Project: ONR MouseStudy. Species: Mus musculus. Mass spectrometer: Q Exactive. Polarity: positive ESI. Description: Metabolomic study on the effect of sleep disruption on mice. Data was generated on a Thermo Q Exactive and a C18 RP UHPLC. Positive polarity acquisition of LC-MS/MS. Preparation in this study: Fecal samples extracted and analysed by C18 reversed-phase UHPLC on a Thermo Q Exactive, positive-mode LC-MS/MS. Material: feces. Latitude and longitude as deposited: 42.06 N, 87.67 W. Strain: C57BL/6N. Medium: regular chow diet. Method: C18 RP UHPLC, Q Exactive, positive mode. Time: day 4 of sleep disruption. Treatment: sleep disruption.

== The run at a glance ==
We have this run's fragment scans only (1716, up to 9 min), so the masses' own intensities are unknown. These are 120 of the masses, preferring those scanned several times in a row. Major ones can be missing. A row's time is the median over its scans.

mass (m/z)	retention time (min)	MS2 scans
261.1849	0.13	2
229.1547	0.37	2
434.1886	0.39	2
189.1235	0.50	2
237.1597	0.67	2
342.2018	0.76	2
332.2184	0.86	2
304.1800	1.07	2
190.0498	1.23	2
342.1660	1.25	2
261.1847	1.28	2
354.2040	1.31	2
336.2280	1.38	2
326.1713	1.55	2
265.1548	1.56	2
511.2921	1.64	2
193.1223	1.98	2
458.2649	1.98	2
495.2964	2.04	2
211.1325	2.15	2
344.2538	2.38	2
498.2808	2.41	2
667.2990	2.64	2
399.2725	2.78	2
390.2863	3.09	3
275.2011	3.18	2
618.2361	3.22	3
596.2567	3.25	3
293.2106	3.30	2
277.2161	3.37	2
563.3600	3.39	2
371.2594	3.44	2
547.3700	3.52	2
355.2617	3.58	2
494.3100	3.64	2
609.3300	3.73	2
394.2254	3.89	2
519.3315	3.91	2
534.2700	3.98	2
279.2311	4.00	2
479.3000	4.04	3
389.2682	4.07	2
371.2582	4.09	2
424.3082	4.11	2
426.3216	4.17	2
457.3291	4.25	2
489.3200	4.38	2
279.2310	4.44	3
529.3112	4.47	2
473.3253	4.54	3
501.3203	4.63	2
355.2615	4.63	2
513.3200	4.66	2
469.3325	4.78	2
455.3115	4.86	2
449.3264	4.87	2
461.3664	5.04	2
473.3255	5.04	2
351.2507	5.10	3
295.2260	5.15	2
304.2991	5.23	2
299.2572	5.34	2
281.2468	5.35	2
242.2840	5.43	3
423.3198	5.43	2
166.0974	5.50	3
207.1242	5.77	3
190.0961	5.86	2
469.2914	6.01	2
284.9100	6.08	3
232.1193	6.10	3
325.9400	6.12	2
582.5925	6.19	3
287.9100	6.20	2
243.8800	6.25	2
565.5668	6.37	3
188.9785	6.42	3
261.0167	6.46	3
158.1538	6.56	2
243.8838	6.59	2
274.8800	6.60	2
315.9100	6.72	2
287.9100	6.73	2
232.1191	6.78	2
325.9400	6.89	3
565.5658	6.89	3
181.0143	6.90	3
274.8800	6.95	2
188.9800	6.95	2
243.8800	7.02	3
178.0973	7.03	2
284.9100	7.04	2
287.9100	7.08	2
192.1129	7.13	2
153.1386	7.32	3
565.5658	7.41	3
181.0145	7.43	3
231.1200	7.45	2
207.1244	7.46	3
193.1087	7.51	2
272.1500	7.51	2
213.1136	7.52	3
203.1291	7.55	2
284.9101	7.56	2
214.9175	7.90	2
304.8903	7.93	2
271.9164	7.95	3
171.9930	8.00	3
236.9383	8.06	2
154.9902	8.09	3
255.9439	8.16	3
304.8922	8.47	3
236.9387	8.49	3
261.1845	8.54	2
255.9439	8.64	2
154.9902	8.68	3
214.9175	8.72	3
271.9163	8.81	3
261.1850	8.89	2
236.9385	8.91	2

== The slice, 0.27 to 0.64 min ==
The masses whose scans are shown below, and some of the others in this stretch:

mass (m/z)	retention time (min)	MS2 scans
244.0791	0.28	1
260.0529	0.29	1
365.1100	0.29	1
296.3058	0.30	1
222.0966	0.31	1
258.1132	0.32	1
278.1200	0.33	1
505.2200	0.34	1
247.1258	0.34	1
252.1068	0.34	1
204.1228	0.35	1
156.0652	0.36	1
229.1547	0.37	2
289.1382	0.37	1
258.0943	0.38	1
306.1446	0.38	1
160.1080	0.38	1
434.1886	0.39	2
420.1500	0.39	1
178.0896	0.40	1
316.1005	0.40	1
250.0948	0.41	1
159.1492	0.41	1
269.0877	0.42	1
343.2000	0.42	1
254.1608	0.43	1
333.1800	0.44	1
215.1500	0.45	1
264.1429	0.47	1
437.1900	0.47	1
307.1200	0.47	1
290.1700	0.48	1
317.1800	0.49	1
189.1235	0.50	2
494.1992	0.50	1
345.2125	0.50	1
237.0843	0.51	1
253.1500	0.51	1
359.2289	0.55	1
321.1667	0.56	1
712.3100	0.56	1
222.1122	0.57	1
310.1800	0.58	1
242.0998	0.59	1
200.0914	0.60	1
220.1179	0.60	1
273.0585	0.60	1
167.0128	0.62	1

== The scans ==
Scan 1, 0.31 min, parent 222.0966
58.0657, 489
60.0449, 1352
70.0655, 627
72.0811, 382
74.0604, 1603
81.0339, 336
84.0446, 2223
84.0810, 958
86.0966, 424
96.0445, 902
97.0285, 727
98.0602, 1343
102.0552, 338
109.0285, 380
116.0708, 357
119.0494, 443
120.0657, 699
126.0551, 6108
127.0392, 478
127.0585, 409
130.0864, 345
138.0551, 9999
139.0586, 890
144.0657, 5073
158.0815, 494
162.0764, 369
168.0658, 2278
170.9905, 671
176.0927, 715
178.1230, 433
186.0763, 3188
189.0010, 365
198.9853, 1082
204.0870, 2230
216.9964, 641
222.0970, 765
[M+H]+ of C8H15NO6; probably N-acetylglucosamine, CC(=O)NC1C(O)OC(CO)C(O)C1O or a near isomer. Likely class: Organooxygen compounds.
Fragment ions: 58.0657: C3H8N+; 60.0449: C2H6NO+; 70.0655: C4H8N+; 74.0604: C3H8NO+; 84.0446: C4H6NO+; 84.0810: C5H10N+; 86.0966: C5H12N+; 96.0445: C5H6NO+; 97.0285: C5H5O2+; 98.0602: C5H8NO+; 120.0657: C4H10NO3+; 126.0551: C6H8NO2+; 127.0392: C6H7O3+; 138.0551: C7H8NO2+; 144.0657: C6H10NO3+; 158.0815: C7H12NO3+; 168.0658: C8H10NO3+; 176.0927: C7H14NO4+; 186.0763: C8H12NO4+; 204.0870: C8H14NO5+; 222.0970: precursor

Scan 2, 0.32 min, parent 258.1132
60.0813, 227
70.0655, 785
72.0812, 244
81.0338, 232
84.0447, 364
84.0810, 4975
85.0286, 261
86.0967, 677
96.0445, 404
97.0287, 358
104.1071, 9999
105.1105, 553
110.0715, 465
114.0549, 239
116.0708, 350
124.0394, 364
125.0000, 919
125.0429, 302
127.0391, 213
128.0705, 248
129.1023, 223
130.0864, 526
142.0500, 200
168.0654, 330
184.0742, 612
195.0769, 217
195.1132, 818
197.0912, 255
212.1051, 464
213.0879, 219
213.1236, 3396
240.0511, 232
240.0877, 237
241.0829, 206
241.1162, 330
Low-mass fragments fit 104.1071 C5H14NO+, 86.0967 C5H12N+, 84.0810 C5H10N+, 70.0655 C4H8N+. No formula scored well. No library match.

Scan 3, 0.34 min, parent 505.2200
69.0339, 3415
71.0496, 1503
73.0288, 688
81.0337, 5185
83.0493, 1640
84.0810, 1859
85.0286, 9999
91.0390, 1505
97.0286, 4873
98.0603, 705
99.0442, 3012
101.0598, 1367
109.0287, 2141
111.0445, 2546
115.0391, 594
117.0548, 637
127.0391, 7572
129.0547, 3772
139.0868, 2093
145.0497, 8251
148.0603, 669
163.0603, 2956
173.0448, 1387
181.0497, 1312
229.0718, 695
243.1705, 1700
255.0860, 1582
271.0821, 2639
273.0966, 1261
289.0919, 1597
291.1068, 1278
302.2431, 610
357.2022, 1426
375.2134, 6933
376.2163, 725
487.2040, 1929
Low-mass fragments fit 117.0548 C5H9O3+, 115.0391 C5H7O3+, 111.0445 C6H7O2+, 91.0390 C3H7O3+, 85.0286 C4H5O2+, 84.0810 C5H10N+, 73.0288 C3H5O2+, 71.0496 C4H7O+. No formula scored well. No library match.

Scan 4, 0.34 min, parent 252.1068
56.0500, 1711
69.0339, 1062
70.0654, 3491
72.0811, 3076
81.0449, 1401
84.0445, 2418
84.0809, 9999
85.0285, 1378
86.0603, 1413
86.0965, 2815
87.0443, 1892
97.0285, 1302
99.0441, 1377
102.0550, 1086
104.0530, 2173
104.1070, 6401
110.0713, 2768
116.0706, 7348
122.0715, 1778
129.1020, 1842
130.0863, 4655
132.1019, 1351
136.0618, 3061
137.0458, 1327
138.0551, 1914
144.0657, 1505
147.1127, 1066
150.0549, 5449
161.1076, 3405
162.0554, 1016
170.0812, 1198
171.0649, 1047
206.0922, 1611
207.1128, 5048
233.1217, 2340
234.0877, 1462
Ion C9H18NO7+, likely [M+H]+ of C9H17NO7; structure open. A better scan would help confirm this.
Fragment ions: 56.0500: C3H6N+; 69.0339: C4H5O+; 70.0654: C4H8N+; 72.0811: C4H10N+; 84.0445: C4H6NO+; 84.0809: C5H10N+; 85.0285: C4H5O2+; 86.0603: C4H8NO+; 86.0965: C5H12N+; 87.0443: C4H7O2+; 97.0285: C5H5O2+; 99.0441: C5H7O2+; 102.0550: C4H8NO2+; 104.1070: C5H14NO+; 116.0706: C5H10NO2+; 130.0863: C6H12NO2+; 132.1019: C6H14NO2+; 138.0551: C7H8NO2+; 144.0657: C6H10NO3+; 150.0549: C8H8NO2+; 162.0554: C9H8NO2+; 170.0812: C8H12NO3+; 171.0649: C8H11O4+
Candidates for C9H17NO7 [M+H]+, with the chance of each: CC(NC(C=O)C(O)C(O)C(O)CO)C(=O)O (0.20); CC(OC(C(N)C=O)C(O)C(O)CO)C(=O)O (0.16); Muramic acid, CC(OC1C(N)C(O)OC(CO)C1O)C(=O)O (0.06); not listed (0.58)

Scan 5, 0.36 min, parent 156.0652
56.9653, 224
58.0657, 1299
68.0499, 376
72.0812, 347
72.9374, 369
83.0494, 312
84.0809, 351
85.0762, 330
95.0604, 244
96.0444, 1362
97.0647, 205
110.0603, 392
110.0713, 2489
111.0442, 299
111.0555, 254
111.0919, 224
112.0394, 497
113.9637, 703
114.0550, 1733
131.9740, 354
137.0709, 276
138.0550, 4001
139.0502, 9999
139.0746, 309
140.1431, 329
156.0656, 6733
Ion formula probably C7H10NO3+.

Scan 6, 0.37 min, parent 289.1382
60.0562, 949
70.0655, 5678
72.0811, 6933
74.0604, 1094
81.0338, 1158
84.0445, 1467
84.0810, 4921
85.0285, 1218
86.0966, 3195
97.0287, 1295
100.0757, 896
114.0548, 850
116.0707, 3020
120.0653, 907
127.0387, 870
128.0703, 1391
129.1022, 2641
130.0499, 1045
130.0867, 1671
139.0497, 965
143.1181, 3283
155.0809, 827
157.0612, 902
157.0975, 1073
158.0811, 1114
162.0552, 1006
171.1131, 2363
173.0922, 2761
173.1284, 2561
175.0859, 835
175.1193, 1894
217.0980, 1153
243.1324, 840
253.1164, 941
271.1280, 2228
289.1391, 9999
Neutral losses: H2O to 271.1280, 2 H2O to 253.1164, CH2O2 to 243.1324, C5H8O4 to 157.0975. Candidate ion formulas, none certain: C12H21N2O6+, score 0.87. If right, neutral C12H20N2O6, [M+H]+. Assuming C12H21N2O6+: fragments: 271.1280 C12H19N2O5+, 243.1324 C11H19N2O4+, 217.0980 C12H13N2O2+, 175.0859 C10H11N2O+, 173.1284 C8H17N2O2+, 173.0922 C7H13N2O3+, 171.1131 C8H15N2O2+, 162.0552 C9H8NO2+, 158.0811 C7H12NO3+, 157.0975 C7H13N2O2+, 157.0612 C6H9N2O3+, 155.0809 C7H11N2O2+, 143.1181 C7H15N2O+, 139.0497 C6H7N2O2+, 130.0867 C6H12NO2+, 130.0499 C5H8NO3+, 129.1022 C6H13N2O+, 128.0703 C6H10NO2+, 127.0387 C6H7O3+, 120.0653 C4H10NO3+, 116.0707 C5H10NO2+, 114.0548 C5H8NO2+, 100.0757 C5H10NO+, 97.0287 C5H5O2+, 86.0966 C5H12N+, 85.0285 C4H5O2+, 84.0810 C5H10N+, 84.0445 C4H6NO+, 81.0338 C5H5O+, 74.0604 C3H8NO+, 72.0811 C4H10N+, 70.0655 C4H8N+. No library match.

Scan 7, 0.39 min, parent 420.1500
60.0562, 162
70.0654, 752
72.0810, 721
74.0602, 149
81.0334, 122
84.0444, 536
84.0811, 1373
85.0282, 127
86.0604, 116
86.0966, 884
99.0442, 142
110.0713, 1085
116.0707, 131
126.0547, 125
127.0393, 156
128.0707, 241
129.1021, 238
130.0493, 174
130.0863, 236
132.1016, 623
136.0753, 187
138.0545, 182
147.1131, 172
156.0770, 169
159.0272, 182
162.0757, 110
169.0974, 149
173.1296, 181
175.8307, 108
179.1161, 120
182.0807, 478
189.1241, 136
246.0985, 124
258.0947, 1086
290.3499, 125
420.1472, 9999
Low-mass fragments fit 130.0493 C5H8NO3+, 116.0707 C5H10NO2+, 86.0966 C5H12N+, 86.0604 C4H8NO+, 85.0282 C4H5O2+, 84.0811 C5H10N+, 84.0444 C4H6NO+, 74.0602 C3H8NO+, 72.0810 C4H10N+, 70.0654 C4H8N+. No formula scored well. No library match.

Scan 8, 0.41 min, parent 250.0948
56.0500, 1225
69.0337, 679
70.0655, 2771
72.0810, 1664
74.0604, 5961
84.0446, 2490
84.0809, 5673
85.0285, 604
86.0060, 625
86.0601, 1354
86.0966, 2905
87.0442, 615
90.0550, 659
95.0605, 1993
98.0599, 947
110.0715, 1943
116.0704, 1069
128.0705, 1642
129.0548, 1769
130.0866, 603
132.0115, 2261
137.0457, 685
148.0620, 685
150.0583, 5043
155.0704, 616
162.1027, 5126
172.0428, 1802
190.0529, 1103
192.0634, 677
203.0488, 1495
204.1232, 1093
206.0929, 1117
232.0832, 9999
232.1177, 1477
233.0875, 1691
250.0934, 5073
Neutral losses: H2O to 232.0832. Low-mass fragments fit 116.0704 C5H10NO2+, 95.0605 C5H7N2+, 90.0550 C3H8NO2+, 87.0442 C4H7O2+, 86.0966 C5H12N+, 86.0601 C4H8NO+, 85.0285 C4H5O2+, 84.0809 C5H10N+, 84.0446 C4H6NO+, 74.0604 C3H8NO+, 72.0810 C4H10N+, 70.0655 C4H8N+, 56.0500 C3H6N+. Candidate ion formulas, none certain: C10H12N5O3+, score 0.11. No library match.

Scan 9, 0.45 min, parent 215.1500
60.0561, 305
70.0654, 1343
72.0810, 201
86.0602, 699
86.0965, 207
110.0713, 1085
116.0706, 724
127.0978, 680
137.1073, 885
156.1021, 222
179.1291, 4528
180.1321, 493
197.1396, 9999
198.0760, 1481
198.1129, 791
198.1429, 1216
Ion C9H19N4O2+, likely [M+H]+ of C9H18N4O2; structure open.
Fragment ions: 70.0654: C4H8N+; 86.0602: C4H8NO+; 110.0713: C5H8N3+; 116.0706: C5H10NO2+; 127.0978: C5H11N4+; 137.1073: C8H13N2+; 179.1291: C9H15N4+; 197.1396: C9H17N4O+
Candidates for C9H18N4O2 [M+H]+, with the chance of each: CCCC(=O)NC(C=O)CCN=C(N)N (in silico) (0.12); CC=CNC(CCCN=C(N)N)C(=O)O (0.04); not listed (0.84)

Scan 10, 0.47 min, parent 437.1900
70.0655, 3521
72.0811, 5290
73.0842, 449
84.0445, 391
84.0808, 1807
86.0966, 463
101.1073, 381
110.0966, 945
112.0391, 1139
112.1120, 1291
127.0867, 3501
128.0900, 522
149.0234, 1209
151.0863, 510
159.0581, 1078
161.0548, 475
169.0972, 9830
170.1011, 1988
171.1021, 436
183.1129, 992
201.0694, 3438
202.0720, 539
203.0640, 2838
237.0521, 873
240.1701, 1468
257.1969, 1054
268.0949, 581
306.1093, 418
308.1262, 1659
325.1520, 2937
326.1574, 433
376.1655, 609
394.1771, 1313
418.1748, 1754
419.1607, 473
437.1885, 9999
Low-mass fragments fit 112.1120 C7H14N+, 112.0391 C5H6NO2+, 110.0966 C7H12N+, 84.0808 C5H10N+, 72.0811 C4H10N+, 70.0655 C4H8N+. No formula scored well. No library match.

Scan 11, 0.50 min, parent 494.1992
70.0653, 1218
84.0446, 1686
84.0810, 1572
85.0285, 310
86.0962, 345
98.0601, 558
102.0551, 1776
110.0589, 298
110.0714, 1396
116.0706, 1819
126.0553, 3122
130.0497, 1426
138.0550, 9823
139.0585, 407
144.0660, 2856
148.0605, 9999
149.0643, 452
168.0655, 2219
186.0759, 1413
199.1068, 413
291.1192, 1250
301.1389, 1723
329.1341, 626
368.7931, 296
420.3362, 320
[M+H]+ of C19H31N3O12; a weak lead is CC(=O)NC1C(O)OC(CO)C(O)C1OC(C)C(=O)NC(C)C(=O)NC(CCC(=O)O)C(=O)O or something close to it.
Fragment ions: 70.0653: C4H8N+; 84.0446: C4H6NO+; 84.0810: C5H10N+; 98.0601: C5H8NO+; 102.0551: C4H8NO2+; 110.0714: C5H8N3+; 116.0706: C5H10NO2+; 126.0553: C6H8NO2+; 130.0497: C5H8NO3+; 138.0550: C7H8NO2+; 144.0660: C6H10NO3+; 148.0605: C5H10NO4+; 168.0655: C8H10NO3+; 186.0759: C8H12NO4+; 199.1068: C9H15N2O3+; 291.1192: C11H19N2O7+; 301.1389: C13H21N2O6+; 329.1341: C14H21N2O7+

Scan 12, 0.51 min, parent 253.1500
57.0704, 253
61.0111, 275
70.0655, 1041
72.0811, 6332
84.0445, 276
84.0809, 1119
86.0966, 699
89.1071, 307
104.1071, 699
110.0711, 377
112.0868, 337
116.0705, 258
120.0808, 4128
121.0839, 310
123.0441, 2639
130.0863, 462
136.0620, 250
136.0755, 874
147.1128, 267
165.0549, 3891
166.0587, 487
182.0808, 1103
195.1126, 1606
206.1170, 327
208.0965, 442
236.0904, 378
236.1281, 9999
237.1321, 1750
Low-mass fragments fit 120.0808 C8H10N+, 86.0966 C5H12N+, 84.0809 C5H10N+, 72.0811 C4H10N+, 70.0655 C4H8N+. No formula scored well. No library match.

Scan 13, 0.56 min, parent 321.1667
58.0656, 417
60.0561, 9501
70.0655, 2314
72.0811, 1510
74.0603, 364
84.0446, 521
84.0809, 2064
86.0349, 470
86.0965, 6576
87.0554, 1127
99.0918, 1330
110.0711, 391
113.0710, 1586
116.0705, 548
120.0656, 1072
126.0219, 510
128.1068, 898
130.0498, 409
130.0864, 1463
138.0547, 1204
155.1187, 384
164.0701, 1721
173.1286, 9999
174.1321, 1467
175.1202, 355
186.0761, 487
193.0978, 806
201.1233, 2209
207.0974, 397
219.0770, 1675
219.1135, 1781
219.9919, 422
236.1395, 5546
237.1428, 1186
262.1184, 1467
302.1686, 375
Low-mass fragments fit 120.0656 C4H10NO3+, 116.0705 C5H10NO2+, 113.0710 C5H9N2O+, 99.0918 C5H11N2+, 87.0554 C3H7N2O+, 86.0965 C5H12N+, 84.0809 C5H10N+, 84.0446 C4H6NO+, 72.0811 C4H10N+, 70.0655 C4H8N+. Candidate ion formulas, none certain: C14H21N6O3+, score 0.11. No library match.

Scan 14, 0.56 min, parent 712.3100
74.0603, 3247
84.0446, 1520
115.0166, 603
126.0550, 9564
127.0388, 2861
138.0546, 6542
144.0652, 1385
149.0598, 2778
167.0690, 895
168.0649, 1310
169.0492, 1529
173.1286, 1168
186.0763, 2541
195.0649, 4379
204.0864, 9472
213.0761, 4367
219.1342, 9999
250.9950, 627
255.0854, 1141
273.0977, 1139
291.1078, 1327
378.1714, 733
Low-mass fragments fit 144.0652 C6H10NO3+, 84.0446 C4H6NO+, 74.0603 C3H8NO+. No formula scored well. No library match.

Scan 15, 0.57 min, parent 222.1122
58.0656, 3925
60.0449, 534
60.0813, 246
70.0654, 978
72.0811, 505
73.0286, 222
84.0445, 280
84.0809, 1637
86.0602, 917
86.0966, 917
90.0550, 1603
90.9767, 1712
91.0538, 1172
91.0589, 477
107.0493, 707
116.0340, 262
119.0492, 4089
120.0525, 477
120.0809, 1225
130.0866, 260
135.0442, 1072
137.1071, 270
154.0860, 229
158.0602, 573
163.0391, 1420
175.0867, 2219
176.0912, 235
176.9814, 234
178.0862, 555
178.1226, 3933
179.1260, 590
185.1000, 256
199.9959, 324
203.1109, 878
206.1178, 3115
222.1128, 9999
Ion C12H16NO3+, likely [M+H]+ of C12H15NO3; structure open.
Fragment ions: 58.0656: C3H8N+; 60.0449: C2H6NO+; 60.0813: C3H10N+; 70.0654: C4H8N+; 72.0811: C4H10N+; 73.0286: C3H5O2+; 84.0445: C4H6NO+; 84.0809: C5H10N+; 86.0602: C4H8NO+; 86.0966: C5H12N+; 90.0550: C3H8NO2+; 91.0538: C7H7+; 107.0493: C7H7O+; 116.0340: C4H6NO3+; 119.0492: C8H7O+; 120.0809: C8H10N+; 130.0866: C6H12NO2+; 135.0442: C8H7O2+; 154.0860: C8H12NO2+; 158.0602: C10H8NO+; 163.0391: C9H7O3+; 178.0862: C10H12NO2+; 178.1226: C11H16NO+; 222.1128: precursor

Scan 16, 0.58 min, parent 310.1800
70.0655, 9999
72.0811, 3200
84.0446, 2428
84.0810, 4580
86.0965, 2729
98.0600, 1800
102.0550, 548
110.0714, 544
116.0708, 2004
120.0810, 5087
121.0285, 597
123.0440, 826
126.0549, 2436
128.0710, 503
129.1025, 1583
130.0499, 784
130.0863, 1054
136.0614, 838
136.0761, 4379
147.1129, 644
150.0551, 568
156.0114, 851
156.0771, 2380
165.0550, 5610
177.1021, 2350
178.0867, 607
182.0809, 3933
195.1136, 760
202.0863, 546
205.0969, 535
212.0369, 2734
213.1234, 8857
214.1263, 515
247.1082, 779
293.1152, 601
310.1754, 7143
Candidate ion formulas, none certain: C12H28N3O4S+, score 0.59. If right, neutral C12H27N3O4S, [M+H]+. Assuming C12H28N3O4S+: fragment formulas: 213.1234 C10H17N2O3+, 195.1136 C10H15N2O2+, 177.1021 C10H13N2O+, 165.0550 C9H9O3+, 156.0771 C6H10N3O2+, 156.0114 C6H6NO2S+, 150.0551 C8H8NO2+, 147.1129 C6H15N2O2+, 136.0761 C8H10NO+, 136.0614 C4H10NO4+, 130.0863 C6H12NO2+, 130.0499 C5H8NO3+, 129.1025 C6H13N2O+, 128.0710 C6H10NO2+, 126.0549 C6H8NO2+, 123.0440 C7H7O2+, 121.0285 C7H5O2+, 120.0810 C8H10N+, 116.0708 C5H10NO2+, 110.0714 C5H8N3+, 102.0550 C4H8NO2+, 98.0600 C5H8NO+, 86.0965 C5H12N+, 84.0810 C5H10N+, 84.0446 C4H6NO+, 72.0811 C4H10N+, 70.0655 C4H8N+. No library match.

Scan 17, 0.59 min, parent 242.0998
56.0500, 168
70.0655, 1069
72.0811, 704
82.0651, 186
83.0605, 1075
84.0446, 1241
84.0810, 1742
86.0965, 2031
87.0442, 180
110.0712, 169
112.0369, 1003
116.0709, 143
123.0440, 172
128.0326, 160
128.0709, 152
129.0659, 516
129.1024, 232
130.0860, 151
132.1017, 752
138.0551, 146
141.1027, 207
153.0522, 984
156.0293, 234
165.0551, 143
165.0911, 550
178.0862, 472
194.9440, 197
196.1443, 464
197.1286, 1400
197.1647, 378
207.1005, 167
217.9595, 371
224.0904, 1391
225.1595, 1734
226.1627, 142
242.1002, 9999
Likely pantothenic acid, CC(C)(CO)C(O)C(=O)NCCC(=O)O (C9H17NO5, [M+Na]+).
Fragment ions: 56.0500: C3H6N+; 70.0655: C4H8N+; 72.0811: C4H10N+; 82.0651: C5H8N+; 84.0446: C4H6NO+; 84.0810: C5H10N+; 86.0965: C5H12N+; 87.0442: C4H7O2+; 112.0369: C3H7NNaO2+; 116.0709: C5H10NO2+; 123.0440: C7H7O2+; 128.0326: C3H7NNaO3+; 128.0709: C6H10NO2+; 130.0860: C6H12NO2+; 132.1017: C6H14NO2+; 138.0551: C7H8NO2+; 153.0522: C6H10NaO3+; 165.0551: C9H9O3+; 224.0904: C9H15NNaO4+; 242.1002: precursor
Candidates for C9H17NO5 [M+Na]+, with the chance of each: pantothenic acid, CC(C)(CO)C(O)C(=O)NCCC(=O)O (0.70); not listed (0.30)

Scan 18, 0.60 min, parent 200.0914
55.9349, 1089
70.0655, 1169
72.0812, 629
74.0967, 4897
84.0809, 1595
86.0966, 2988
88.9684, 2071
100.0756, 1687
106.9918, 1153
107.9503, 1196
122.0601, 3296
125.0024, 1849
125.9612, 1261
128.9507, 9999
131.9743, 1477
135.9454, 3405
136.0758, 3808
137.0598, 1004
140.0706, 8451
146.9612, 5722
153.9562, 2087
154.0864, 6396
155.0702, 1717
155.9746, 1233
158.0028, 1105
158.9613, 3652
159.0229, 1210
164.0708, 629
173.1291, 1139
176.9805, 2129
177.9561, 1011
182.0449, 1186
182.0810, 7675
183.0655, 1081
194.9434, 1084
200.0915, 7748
Ion C9H14NO4+, likely [M+H]+ of C9H13NO4; structure open.

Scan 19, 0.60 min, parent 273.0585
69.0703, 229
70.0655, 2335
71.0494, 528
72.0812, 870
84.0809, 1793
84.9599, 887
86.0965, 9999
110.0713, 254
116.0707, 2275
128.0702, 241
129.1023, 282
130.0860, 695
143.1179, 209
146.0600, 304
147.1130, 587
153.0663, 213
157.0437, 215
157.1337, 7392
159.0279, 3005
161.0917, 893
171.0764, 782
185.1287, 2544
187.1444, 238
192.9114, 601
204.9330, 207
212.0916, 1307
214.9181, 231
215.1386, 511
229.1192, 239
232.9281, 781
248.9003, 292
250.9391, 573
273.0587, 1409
Ion formula probably C10H10N4NaO4+. Much of the strong signal is not assigned to this ion.

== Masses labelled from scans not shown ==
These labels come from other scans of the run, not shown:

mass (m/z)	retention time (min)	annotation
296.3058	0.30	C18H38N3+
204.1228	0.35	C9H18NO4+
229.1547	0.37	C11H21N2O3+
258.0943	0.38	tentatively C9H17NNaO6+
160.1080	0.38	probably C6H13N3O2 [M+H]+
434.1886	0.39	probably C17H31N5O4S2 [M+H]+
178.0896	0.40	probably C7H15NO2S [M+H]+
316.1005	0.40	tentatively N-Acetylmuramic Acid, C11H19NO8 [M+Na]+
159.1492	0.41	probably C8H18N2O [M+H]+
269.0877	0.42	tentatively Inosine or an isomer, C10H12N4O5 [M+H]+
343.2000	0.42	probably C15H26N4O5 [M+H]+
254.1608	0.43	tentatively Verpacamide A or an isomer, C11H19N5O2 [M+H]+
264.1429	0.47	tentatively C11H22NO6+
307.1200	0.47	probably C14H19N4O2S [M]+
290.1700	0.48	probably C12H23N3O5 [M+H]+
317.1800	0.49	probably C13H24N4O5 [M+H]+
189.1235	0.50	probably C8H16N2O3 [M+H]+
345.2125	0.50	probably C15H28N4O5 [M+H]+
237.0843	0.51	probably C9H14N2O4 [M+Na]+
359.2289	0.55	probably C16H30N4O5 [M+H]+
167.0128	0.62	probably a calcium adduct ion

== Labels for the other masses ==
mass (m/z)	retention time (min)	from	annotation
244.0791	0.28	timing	probably [M+Na]+ of the molecule that gives 222.0966 (likely N-acetylglucosamine or an isomer)
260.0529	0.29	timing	probably [M+K]+ of the molecule that gives 222.0966 (likely N-acetylglucosamine or an isomer)
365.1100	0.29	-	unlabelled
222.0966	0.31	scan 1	likely N-acetylglucosamine or an isomer, C8H15NO6 [M+H]+
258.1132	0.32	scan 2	unlabelled
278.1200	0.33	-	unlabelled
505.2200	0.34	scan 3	unlabelled
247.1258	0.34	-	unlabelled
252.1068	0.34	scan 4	probably C9H17NO7 [M+H]+
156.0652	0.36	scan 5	tentatively C7H10NO3+
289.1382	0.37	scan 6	unlabelled
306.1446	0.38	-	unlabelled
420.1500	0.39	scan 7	unlabelled
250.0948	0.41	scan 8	unlabelled
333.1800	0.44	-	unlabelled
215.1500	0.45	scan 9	probably C9H18N4O2 [M+H]+
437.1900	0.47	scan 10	unlabelled
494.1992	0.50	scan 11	tentatively CC(=O)NC1C(O)OC(CO)C(O)C1OC(C)C(=O)NC(C)C(=O)NC(CCC(=O)O)C(=O)O or an isomer, C19H31N3O12 [M+H]+
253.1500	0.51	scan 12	unlabelled
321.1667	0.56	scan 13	unlabelled
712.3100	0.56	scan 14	unlabelled
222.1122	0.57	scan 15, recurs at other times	probably C12H15NO3 [M+H]+ (perhaps background, or a peak's tail)
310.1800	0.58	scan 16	unlabelled
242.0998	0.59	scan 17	likely pantothenic acid, C9H17NO5 [M+Na]+
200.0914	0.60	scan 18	probably C9H13NO4 [M+H]+
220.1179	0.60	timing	probably [M+H]+ of the molecule that gives 242.0998 (likely pantothenic acid)
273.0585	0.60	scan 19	tentatively C10H10N4NaO4+ (the spectrum may be mixed)

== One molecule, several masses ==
- At 0.31 min, 3 masses probably come from one molecule, likely N-acetylglucosamine or an isomer (C8H15NO6): 222.0966 [M+H]+, 244.0791 [M+Na]+ and 260.0529 [M+K]+.
- At 0.59 min, 2 masses probably come from one molecule, likely pantothenic acid (C9H17NO5): 242.0998 [M+Na]+ and 220.1179 [M+H]+.